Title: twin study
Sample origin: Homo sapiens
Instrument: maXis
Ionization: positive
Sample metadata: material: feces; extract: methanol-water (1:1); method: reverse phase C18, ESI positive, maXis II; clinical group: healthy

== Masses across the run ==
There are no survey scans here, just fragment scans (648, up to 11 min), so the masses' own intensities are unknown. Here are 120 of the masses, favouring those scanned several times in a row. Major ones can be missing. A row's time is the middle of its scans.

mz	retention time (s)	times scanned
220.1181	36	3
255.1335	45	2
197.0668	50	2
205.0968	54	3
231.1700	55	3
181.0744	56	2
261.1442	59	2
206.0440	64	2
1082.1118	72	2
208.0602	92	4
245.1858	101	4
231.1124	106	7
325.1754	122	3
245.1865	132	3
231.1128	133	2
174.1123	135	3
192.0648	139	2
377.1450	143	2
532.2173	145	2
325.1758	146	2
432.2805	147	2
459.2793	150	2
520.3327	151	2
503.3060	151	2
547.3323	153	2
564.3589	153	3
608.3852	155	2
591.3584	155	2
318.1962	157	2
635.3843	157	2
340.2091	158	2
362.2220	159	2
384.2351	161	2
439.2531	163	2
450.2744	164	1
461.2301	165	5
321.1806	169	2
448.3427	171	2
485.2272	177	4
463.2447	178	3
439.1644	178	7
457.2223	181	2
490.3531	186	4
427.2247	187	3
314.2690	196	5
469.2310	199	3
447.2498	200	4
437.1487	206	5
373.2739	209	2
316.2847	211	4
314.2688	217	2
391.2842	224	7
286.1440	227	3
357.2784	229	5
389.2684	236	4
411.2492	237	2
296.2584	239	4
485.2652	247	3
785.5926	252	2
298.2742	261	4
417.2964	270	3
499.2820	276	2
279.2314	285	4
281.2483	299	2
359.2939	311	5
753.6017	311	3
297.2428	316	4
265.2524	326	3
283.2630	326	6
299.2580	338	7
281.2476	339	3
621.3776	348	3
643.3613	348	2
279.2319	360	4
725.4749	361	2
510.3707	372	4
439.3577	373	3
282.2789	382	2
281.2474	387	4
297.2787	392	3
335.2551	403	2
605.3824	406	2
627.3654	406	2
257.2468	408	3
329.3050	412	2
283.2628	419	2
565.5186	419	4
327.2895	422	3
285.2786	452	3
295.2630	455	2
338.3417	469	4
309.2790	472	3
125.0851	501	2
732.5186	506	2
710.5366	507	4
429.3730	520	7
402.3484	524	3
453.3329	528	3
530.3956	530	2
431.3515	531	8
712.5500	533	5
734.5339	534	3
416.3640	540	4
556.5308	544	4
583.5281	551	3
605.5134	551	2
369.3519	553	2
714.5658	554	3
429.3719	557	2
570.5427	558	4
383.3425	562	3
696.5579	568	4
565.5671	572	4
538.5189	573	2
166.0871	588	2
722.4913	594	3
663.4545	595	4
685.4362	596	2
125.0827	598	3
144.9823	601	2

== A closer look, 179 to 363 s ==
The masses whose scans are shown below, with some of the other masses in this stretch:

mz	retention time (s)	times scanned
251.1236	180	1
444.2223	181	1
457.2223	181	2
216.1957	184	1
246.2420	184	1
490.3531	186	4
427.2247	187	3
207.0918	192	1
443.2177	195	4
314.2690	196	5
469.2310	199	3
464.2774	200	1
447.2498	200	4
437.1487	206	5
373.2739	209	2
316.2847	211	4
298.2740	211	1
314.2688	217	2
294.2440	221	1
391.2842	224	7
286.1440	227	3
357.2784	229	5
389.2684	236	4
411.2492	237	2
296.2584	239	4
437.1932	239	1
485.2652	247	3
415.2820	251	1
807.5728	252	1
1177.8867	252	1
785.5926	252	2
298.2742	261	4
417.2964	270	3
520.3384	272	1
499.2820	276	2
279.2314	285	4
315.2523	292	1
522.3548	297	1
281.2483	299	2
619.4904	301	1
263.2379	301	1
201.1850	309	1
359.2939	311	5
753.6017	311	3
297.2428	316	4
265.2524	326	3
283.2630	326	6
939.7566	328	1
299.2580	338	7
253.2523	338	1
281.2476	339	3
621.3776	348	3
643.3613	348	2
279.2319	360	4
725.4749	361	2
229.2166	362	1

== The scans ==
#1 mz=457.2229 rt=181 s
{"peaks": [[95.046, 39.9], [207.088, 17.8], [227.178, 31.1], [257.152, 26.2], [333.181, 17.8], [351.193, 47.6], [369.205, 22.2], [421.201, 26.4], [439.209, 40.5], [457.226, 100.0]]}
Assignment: Neutral losses: 2 H2O to 421.201. Formula: undetermined. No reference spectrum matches.

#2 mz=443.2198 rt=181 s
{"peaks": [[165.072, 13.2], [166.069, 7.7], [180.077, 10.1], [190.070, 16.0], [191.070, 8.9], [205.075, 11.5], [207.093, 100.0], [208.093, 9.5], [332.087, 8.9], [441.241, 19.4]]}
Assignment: Formula: undetermined. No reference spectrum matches.

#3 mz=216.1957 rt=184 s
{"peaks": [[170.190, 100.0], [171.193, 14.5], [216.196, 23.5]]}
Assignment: C12H26NO2+; most likely C12H25NO2 as [M+H]+. No structure assigned. Class: Carboxylic acids and derivatives.
Peak formulas, by exact mass: 216.196: C12H26NO2+ precursor; 170.190: C11H24N+ (loss of CH2O2)

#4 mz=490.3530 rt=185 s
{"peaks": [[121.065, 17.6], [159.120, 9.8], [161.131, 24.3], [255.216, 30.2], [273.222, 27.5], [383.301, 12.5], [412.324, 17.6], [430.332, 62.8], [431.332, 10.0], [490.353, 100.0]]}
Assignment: Ion formula C29H48NO5+; adduct and structure open.

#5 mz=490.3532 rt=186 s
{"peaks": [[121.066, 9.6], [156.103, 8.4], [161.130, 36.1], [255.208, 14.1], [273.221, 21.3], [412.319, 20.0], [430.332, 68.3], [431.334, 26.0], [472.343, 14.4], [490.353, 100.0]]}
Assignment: Ion formula probably C29H48NO5+. A better scan would help confirm this.
Peak formulas, by exact mass: 490.353: C29H48NO5+ precursor; 472.343: C29H46NO4+ (loss of H2O); 430.332: C27H44NO3+ (loss of C2H4O2); 412.319: C27H42NO2+ (loss of C2H6O3); 273.221: C19H29O+
Candidates for C29H47NO5 [M+H]+, with the chance of each: CC(=O)OC1CC2C3CCC4C(=O)C(O)CCC4(C)C3CCC2(C)C1C(C)C1NCC(C)CC1O, p=8%; CC(=O)OC1CC(CO)CNC12OC1CC3C4CCC5CC(O)CCC5(C)C4CCC3(C)C1C2C (in silico), p=3%; none of these, p=89%

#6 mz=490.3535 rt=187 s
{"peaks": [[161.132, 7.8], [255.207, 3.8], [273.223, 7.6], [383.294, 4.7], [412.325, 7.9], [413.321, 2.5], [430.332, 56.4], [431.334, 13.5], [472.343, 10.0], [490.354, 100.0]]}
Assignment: Ion formula C29H48NO5+; adduct and structure open. A better scan would help confirm this.
Peak formulas, by exact mass: 490.354: C29H48NO5+ precursor; 472.343: C29H46NO4+ (loss of H2O); 430.332: C27H44NO3+ (loss of C2H4O2); 383.294: C26H39O2+; 161.132: C12H17+

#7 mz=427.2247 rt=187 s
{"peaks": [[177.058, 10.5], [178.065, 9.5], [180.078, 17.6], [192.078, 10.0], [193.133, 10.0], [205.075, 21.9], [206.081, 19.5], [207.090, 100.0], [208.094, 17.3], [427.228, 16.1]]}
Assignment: Tentatively Pratosartan, CCCc1nc2c(n1Cc1ccc(-c3ccccc3-c3nn[nH]n3)cc1)C(=O)CCCC2 (C25H26N6O, [M+H]+). Class: Azoles.
Peak formulas, by exact mass: 427.228: C25H27N6O+ precursor; 207.090: C14H11N2+; 193.133: C11H17N2O+; 178.065: C13H8N+
Candidates for C25H26N6O [M+H]+, with the chance of each: Pratosartan, CCCc1nc2c(n1Cc1ccc(-c3ccccc3-c3nn[nH]n3)cc1)C(=O)CCCC2, p=58%; none of these, p=42%

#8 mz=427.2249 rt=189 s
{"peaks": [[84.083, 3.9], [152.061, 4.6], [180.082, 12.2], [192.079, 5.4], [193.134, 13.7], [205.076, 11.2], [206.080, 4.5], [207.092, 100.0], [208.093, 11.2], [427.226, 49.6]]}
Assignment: Likely Pratosartan, CCCc1nc2c(n1Cc1ccc(-c3ccccc3-c3nn[nH]n3)cc1)C(=O)CCCC2 (C25H26N6O, [M+H]+). Class: Benzene and substituted derivatives.
Peak formulas, by exact mass: 427.226: C25H27N6O+ precursor; 207.092: C14H11N2+; 205.076: C14H9N2+; 193.134: C11H17N2O+ from *n1c(CCC)nc2c1C(=O)CCCC2
Candidates for C25H26N6O [M+H]+, with the chance of each: Pratosartan, CCCc1nc2c(n1Cc1ccc(-c3ccccc3-c3nn[nH]n3)cc1)C(=O)CCCC2, p=80%; none of these, p=20%

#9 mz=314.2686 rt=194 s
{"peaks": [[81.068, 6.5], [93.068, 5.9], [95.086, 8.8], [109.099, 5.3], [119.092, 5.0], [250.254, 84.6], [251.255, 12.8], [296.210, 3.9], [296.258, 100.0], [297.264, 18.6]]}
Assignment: Ion formula C18H36NO3+; adduct and structure open. A better scan would help confirm this.
Peak formulas, by exact mass: 296.258: C18H34NO2+ (loss of H2O); 250.254: C17H32N+ (loss of CH2O2 + H2O); 95.086: C7H11+

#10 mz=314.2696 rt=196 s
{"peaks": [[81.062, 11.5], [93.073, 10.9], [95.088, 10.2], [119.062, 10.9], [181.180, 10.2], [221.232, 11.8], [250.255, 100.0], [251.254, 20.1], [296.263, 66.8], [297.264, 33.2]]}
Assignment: Ion formula probably C18H36NO3+.

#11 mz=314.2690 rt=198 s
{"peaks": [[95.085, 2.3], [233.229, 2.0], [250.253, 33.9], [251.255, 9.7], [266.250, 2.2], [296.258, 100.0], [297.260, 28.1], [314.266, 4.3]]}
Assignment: C18H36NO3+; most likely C18H35NO3 as [M+H]+. No structure assigned. A better scan would help confirm this.
Peak formulas, by exact mass: 314.266: C18H36NO3+ precursor; 296.258: C18H34NO2+ (loss of H2O); 250.253: C17H32N+ (loss of CH2O2 + H2O)

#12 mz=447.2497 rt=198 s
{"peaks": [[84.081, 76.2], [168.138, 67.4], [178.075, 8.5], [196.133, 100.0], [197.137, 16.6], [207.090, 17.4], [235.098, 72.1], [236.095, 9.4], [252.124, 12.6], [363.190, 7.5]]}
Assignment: Likely CCCCC(=O)NC1(C(=O)NCc2ccc(-c3ccccc3-c3nn[nH]n3)cc2)CCCC1 (C25H30N6O2, [M+H]+). Class: Benzene and substituted derivatives.
Peak formulas, by exact mass: 252.124: C14H14N5+ from *NCc1ccc(-c2ccccc2-c2nn[nH]n2)cc1; 235.098: C14H11N4+ from *Cc1ccc(-c2ccccc2-c2nn[nH]n2)cc1; 196.133: C11H18NO2+ from *C(=O)C1(NC(=O)CCCC)CCCC1; 168.138: C10H18NO+ from *C1(NC(=O)CCCC)CCCC1; 84.081: C5H10N+
Candidates for C25H30N6O2 [M+H]+, with the chance of each: CCCCC(=O)NC1(C(=O)NCc2ccc(-c3ccccc3-c3nn[nH]n3)cc2)CCCC1, p=74%; none of these, p=26%

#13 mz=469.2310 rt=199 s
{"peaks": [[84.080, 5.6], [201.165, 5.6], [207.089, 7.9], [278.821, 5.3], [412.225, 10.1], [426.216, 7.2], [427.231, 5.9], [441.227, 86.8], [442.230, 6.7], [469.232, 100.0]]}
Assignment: Comes out with scan 12, and together they fit one molecule, C25H30N6O2, as [M+H]+ there and [M+Na]+ here. The ion is then C25H30N6NaO2+.

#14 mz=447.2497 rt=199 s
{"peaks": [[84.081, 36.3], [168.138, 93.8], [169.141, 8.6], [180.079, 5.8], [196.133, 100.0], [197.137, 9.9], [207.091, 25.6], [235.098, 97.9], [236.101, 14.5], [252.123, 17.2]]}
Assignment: Likely CCCCC(=O)NC1(C(=O)NCc2ccc(-c3ccccc3-c3nn[nH]n3)cc2)CCCC1 (C25H30N6O2, [M+H]+). Class: Benzene and substituted derivatives.
Peak formulas, by exact mass: 252.123: C14H14N5+ from *NCc1ccc(-c2ccccc2-c2nn[nH]n2)cc1; 235.098: C14H11N4+ from *Cc1ccc(-c2ccccc2-c2nn[nH]n2)cc1; 207.091: C14H11N2+; 196.133: C11H18NO2+ from *C(=O)C1(NC(=O)CCCC)CCCC1; 168.138: C10H18NO+ from *C1(NC(=O)CCCC)CCCC1; 84.081: C5H10N+
Candidates for C25H30N6O2 [M+H]+, with the chance of each: CCCCC(=O)NC1(C(=O)NCc2ccc(-c3ccccc3-c3nn[nH]n3)cc2)CCCC1, p=74%; none of these, p=26%

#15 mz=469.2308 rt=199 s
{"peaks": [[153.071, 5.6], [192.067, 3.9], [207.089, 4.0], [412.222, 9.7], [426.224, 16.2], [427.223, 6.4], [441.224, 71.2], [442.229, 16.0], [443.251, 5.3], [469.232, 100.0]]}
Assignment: Elutes with scan 12, and the two masses fit one molecule, C25H30N6O2, as [M+H]+ there and [M+Na]+ here. So this ion is probably C25H30N6NaO2+.

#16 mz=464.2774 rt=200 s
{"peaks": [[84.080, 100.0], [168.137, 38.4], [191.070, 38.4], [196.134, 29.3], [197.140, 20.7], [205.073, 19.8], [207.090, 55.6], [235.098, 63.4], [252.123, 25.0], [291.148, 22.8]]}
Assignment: Elutes with scan 12, and the two masses fit one molecule, C25H30N6O2, as [M+H]+ there and [M+NH4]+ here. That would make the ion C25H34N7O2+.
Peak formulas, by exact mass: 291.148: C19H19N2O+; 252.123: C14H14N5+; 197.140: C9H17N4O+; 168.137: C10H18NO+; 84.080: C5H10N+

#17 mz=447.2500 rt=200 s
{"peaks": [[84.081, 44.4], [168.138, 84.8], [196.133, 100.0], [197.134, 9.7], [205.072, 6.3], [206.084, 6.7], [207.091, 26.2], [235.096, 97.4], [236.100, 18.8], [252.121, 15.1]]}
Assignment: Likely CCCCC(=O)NC1(C(=O)NCc2ccc(-c3ccccc3-c3nn[nH]n3)cc2)CCCC1 (C25H30N6O2, [M+H]+). Class: Benzene and substituted derivatives.
Peak formulas, by exact mass: 235.096: C14H11N4+ from *Cc1ccc(-c2ccccc2-c2nn[nH]n2)cc1; 207.091: C14H11N2+; 205.072: C9H9N4O2+; 196.133: C11H18NO2+ from *C(=O)C1(NC(=O)CCCC)CCCC1; 168.138: C10H18NO+ from *C1(NC(=O)CCCC)CCCC1; 84.081: C5H10N+
Candidates for C25H30N6O2 [M+H]+, with the chance of each: CCCCC(=O)NC1(C(=O)NCc2ccc(-c3ccccc3-c3nn[nH]n3)cc2)CCCC1, p=74%; none of these, p=26%

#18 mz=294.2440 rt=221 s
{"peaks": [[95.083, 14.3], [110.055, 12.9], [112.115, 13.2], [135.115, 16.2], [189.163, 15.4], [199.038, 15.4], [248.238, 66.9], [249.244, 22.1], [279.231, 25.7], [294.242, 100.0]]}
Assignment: Ion formula probably C18H32NO2+. Possibly formed in the source.

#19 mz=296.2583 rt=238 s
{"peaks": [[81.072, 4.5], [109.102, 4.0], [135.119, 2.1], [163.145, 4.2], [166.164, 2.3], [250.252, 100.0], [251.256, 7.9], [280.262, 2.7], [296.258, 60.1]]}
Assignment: Ion formula C18H34NO2+; adduct and structure open. A better scan would help confirm this.
Peak formulas, by exact mass: 296.258: C18H34NO2+ precursor; 250.252: C17H32N+ (loss of CH2O2)

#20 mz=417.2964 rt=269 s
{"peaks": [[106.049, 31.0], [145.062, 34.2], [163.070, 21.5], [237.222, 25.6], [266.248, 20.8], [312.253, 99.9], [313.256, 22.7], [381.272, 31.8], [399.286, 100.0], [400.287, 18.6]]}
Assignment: C21H41N2O6+; most likely C21H40N2O6 as [M+H]+. No structure assigned. A better scan would help confirm this.
Peak formulas, by exact mass: 399.286: C21H39N2O5+ (loss of H2O); 312.253: C18H34NO3+; 266.248: C17H32NO+; 237.222: C16H29O+; 106.049: C3H8NO3+
Candidates for C21H40N2O6 [M+H]+, with the chance of each: CCCCCCCCCCCCCC(O)CC(=O)NCC(=O)NC(CO)C(=O)O (in silico), p=9%; CCCCCCCCCCCCCCC(O)C(=O)NCC(=O)NC(CO)C(=O)O (in silico), p=3%; none of these, p=88%

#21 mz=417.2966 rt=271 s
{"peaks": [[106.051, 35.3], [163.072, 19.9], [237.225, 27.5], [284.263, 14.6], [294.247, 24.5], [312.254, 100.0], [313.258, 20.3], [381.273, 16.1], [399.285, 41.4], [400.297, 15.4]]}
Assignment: Ion formula probably C21H41N2O6+. A better scan would help confirm this.
Peak formulas, by exact mass: 399.285: C21H39N2O5+ (loss of H2O); 381.273: C21H37N2O4+ (loss of 2 H2O); 312.254: C18H34NO3+; 106.051: C3H8NO3+
Candidates for C21H40N2O6 [M+H]+, with the chance of each: CCCCCCCCCCCCCC(O)CC(=O)NCC(=O)NC(CO)C(=O)O (in silico), p=7%; CCCCCCCCCCCCCCC(O)C(=O)NCC(=O)NC(CO)C(=O)O (in silico), p=4%; none of these, p=89%

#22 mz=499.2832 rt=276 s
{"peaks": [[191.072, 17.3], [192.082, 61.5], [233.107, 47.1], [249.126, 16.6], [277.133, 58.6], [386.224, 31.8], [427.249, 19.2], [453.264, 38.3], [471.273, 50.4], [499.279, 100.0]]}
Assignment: Formula: undetermined. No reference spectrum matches.

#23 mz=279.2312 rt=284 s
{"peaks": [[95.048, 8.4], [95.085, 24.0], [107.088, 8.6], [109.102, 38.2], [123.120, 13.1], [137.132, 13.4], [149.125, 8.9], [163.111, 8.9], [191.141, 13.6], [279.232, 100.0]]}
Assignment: Ion formula C18H31O2+; adduct and structure open.

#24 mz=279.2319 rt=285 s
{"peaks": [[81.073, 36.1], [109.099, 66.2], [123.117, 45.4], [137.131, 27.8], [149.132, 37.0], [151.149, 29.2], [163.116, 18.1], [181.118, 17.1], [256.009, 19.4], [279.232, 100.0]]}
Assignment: Ion formula C18H31O2+; adduct and structure open. Some main peaks are unassigned, so the spectrum may be mixed.

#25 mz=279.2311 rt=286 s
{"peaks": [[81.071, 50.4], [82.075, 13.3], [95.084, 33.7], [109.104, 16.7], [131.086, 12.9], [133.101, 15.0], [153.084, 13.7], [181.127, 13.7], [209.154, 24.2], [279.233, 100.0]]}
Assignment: Low-mass fragments fit 133.101 C10H13+. Formula: undetermined. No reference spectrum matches.

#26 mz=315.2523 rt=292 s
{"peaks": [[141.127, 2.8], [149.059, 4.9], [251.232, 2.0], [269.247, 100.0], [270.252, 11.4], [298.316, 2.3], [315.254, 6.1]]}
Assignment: C18H35O4+; most likely C18H34O4 as [M+H]+. No structure assigned. A better scan would help confirm this.
Peak formulas, by exact mass: 315.254: C18H35O4+ precursor; 269.247: C17H33O2+ (loss of CH2O2)
Candidates for C18H34O4 [M+H]+, with the chance of each: Octadecanedioic acid, O=C(O)CCCCCCCCCCCCCCCCC(=O)O, p=19%; none of these, p=81%

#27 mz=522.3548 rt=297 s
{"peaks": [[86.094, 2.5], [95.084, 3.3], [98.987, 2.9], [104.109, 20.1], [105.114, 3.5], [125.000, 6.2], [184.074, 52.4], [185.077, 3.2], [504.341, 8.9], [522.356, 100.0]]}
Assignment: Ion formula C26H53NO7P+; adduct and structure open. A better scan would help confirm this.

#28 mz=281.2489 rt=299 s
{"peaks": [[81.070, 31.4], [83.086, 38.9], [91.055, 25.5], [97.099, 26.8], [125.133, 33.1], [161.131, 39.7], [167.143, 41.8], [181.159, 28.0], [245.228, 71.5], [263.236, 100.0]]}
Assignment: Ion formula C18H33O2+; adduct and structure open. A better scan would help confirm this.

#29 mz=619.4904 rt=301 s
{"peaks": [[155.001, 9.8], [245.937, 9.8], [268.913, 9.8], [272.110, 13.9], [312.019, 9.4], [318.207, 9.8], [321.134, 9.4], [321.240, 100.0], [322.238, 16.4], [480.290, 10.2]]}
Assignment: Ion formula C36H68NaO6+; adduct and structure open. A better scan would help confirm this.

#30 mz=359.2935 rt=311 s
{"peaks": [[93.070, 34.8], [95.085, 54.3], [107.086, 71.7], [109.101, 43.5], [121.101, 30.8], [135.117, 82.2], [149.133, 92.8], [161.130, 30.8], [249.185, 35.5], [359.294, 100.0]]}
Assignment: Ion formula C24H39O2+; adduct and structure open.

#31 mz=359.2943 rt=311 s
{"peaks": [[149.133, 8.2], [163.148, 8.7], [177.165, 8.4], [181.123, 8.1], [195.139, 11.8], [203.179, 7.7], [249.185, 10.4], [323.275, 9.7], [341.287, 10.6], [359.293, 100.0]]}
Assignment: Ion formula C24H39O2+; adduct and structure open. A better scan would help confirm this.

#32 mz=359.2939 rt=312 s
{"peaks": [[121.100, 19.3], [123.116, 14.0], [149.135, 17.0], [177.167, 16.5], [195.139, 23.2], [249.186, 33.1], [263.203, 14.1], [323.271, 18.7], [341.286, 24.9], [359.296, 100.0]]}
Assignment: Low-mass fragments fit 123.116 C9H15+. Formula: undetermined. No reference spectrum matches.

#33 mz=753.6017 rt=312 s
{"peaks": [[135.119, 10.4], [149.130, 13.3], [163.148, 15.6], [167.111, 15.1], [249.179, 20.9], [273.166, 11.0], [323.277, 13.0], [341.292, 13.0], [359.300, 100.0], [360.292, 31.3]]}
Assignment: Ion formula C48H81O6+; adduct and structure open. Some main peaks are unassigned, so the spectrum may be mixed.

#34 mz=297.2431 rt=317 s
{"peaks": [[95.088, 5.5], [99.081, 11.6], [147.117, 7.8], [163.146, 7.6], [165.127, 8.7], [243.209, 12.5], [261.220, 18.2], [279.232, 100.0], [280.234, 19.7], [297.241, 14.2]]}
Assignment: Ion formula C18H33O3+; adduct and structure open. A better scan would help confirm this.
Peak formulas, by exact mass: 297.241: C18H33O3+ precursor; 279.232: C18H31O2+ (loss of H2O); 261.220: C18H29O+ (loss of 2 H2O); 243.209: C18H27+ (loss of 3 H2O); 165.127: C11H17O+; 147.117: C11H15+; 99.081: C6H11O+

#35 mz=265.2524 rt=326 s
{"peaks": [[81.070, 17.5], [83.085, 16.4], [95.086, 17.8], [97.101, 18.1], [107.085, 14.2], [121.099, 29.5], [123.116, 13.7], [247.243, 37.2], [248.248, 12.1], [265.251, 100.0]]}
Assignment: Ion formula C18H33O+; adduct and structure open.

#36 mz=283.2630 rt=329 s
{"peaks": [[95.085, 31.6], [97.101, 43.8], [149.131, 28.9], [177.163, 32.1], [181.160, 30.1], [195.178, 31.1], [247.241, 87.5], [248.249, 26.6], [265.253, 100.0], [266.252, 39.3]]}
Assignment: Ion formula C18H35O2+; adduct and structure open.

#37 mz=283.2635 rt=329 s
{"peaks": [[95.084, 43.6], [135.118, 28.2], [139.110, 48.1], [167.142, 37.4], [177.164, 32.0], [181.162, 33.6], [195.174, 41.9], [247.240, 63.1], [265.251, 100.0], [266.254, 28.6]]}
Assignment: Ion formula C18H35O2+; adduct and structure open. Some main peaks are unassigned, so the spectrum may be mixed.

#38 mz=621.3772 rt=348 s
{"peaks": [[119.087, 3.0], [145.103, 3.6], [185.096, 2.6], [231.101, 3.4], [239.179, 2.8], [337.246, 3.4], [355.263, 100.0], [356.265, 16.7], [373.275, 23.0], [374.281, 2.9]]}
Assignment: Ion formula probably C38H53O7+.
Peak formulas, by exact mass: 355.263: C24H35O2+
Candidates for C38H52O7 [M+H]+, with the chance of each: COc1ccc2cc(C(C)C(=O)OC3CCC4(C)C(C3)CC(O)C3C4CC(O)C4(C)C(C(C)CCC(=O)O)CCC34)ccc2c1 (in silico), p=13%; none of these, p=87%

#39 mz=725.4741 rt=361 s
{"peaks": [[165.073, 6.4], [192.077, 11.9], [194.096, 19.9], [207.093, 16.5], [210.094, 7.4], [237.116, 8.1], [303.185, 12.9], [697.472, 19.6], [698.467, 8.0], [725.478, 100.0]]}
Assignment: Formula: undetermined. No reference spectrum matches.

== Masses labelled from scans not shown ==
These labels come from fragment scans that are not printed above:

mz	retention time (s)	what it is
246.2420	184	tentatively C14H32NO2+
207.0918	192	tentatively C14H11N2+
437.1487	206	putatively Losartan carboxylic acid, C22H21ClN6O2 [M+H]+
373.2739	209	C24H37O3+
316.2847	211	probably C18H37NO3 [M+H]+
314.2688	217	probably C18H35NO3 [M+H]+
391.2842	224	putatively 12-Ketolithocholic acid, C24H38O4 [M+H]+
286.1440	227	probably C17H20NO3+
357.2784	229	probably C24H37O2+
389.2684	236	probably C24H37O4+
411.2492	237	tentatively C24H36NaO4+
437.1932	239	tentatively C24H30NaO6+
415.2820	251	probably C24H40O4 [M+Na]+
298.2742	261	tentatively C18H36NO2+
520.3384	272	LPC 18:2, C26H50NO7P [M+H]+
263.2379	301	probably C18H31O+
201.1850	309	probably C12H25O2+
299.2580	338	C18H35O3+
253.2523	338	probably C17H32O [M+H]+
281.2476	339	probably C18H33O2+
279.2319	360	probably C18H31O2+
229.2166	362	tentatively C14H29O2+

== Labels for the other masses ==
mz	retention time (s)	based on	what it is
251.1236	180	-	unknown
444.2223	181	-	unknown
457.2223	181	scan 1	unknown
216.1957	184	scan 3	probably C12H25NO2 [M+H]+
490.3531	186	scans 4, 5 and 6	probably C29H48NO5+
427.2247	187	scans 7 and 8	likely Pratosartan, C25H26N6O [M+H]+
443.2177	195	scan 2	unknown
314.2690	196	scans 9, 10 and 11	probably C18H35NO3 [M+H]+
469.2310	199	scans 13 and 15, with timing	probably [M+Na]+ of the molecule that gives 447.2498 (C25H30N6O2)
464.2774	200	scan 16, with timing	probably [M+NH4]+ of the molecule that gives 447.2498 (C25H30N6O2)
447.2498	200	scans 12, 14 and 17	likely CCCCC(=O)NC1(C(=O)NCc2ccc(-c3ccccc3-c3nn[nH]n3)cc2)CCCC1, C25H30N6O2 [M+H]+
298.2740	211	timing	probably [M+H-H2O]+ of the molecule that gives 316.2847 (C18H37NO3)
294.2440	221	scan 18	tentatively C18H32NO2+
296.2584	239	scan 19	probably C18H34NO2+
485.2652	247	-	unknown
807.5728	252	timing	probably [2M+Na]+ of the molecule that gives 415.2820 (C24H40O4)
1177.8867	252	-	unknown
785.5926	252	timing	probably [2M+H]+ of the molecule that gives 415.2820 (C24H40O4)
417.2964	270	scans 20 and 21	probably C21H40N2O6 [M+H]+
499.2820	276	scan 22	unknown
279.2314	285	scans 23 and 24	probably C18H31O2+
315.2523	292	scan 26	probably C18H34O4 [M+H]+
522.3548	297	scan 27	probably C26H53NO7P+
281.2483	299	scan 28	probably C18H33O2+
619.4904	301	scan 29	probably C36H68NaO6+
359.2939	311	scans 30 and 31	probably C24H39O2+
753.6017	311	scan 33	probably C48H81O6+ (the spectrum may be mixed)
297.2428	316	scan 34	probably C18H33O3+
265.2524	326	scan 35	probably C18H33O+
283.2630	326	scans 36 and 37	probably C18H35O2+
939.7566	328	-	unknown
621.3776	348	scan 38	tentatively C38H53O7+
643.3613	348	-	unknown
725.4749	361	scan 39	unknown

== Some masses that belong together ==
- At 200 s, 3 masses probably come from one molecule, likely CCCCC(=O)NC1(C(=O)NCc2ccc(-c3ccccc3-c3nn[nH]n3)cc2)CCCC1 (C25H30N6O2): 447.2498 [M+H]+, 469.2310 [M+Na]+ and 464.2774 [M+NH4]+.
- At 211 s, 2 masses probably come from one molecule, C18H37NO3: 316.2847 [M+H]+ and 298.2740 [M+H-H2O]+.
- At 251 s, 3 masses probably come from one molecule, C24H40O4: 415.2820 [M+Na]+, 785.5926 [2M+H]+ and 807.5728 [2M+Na]+.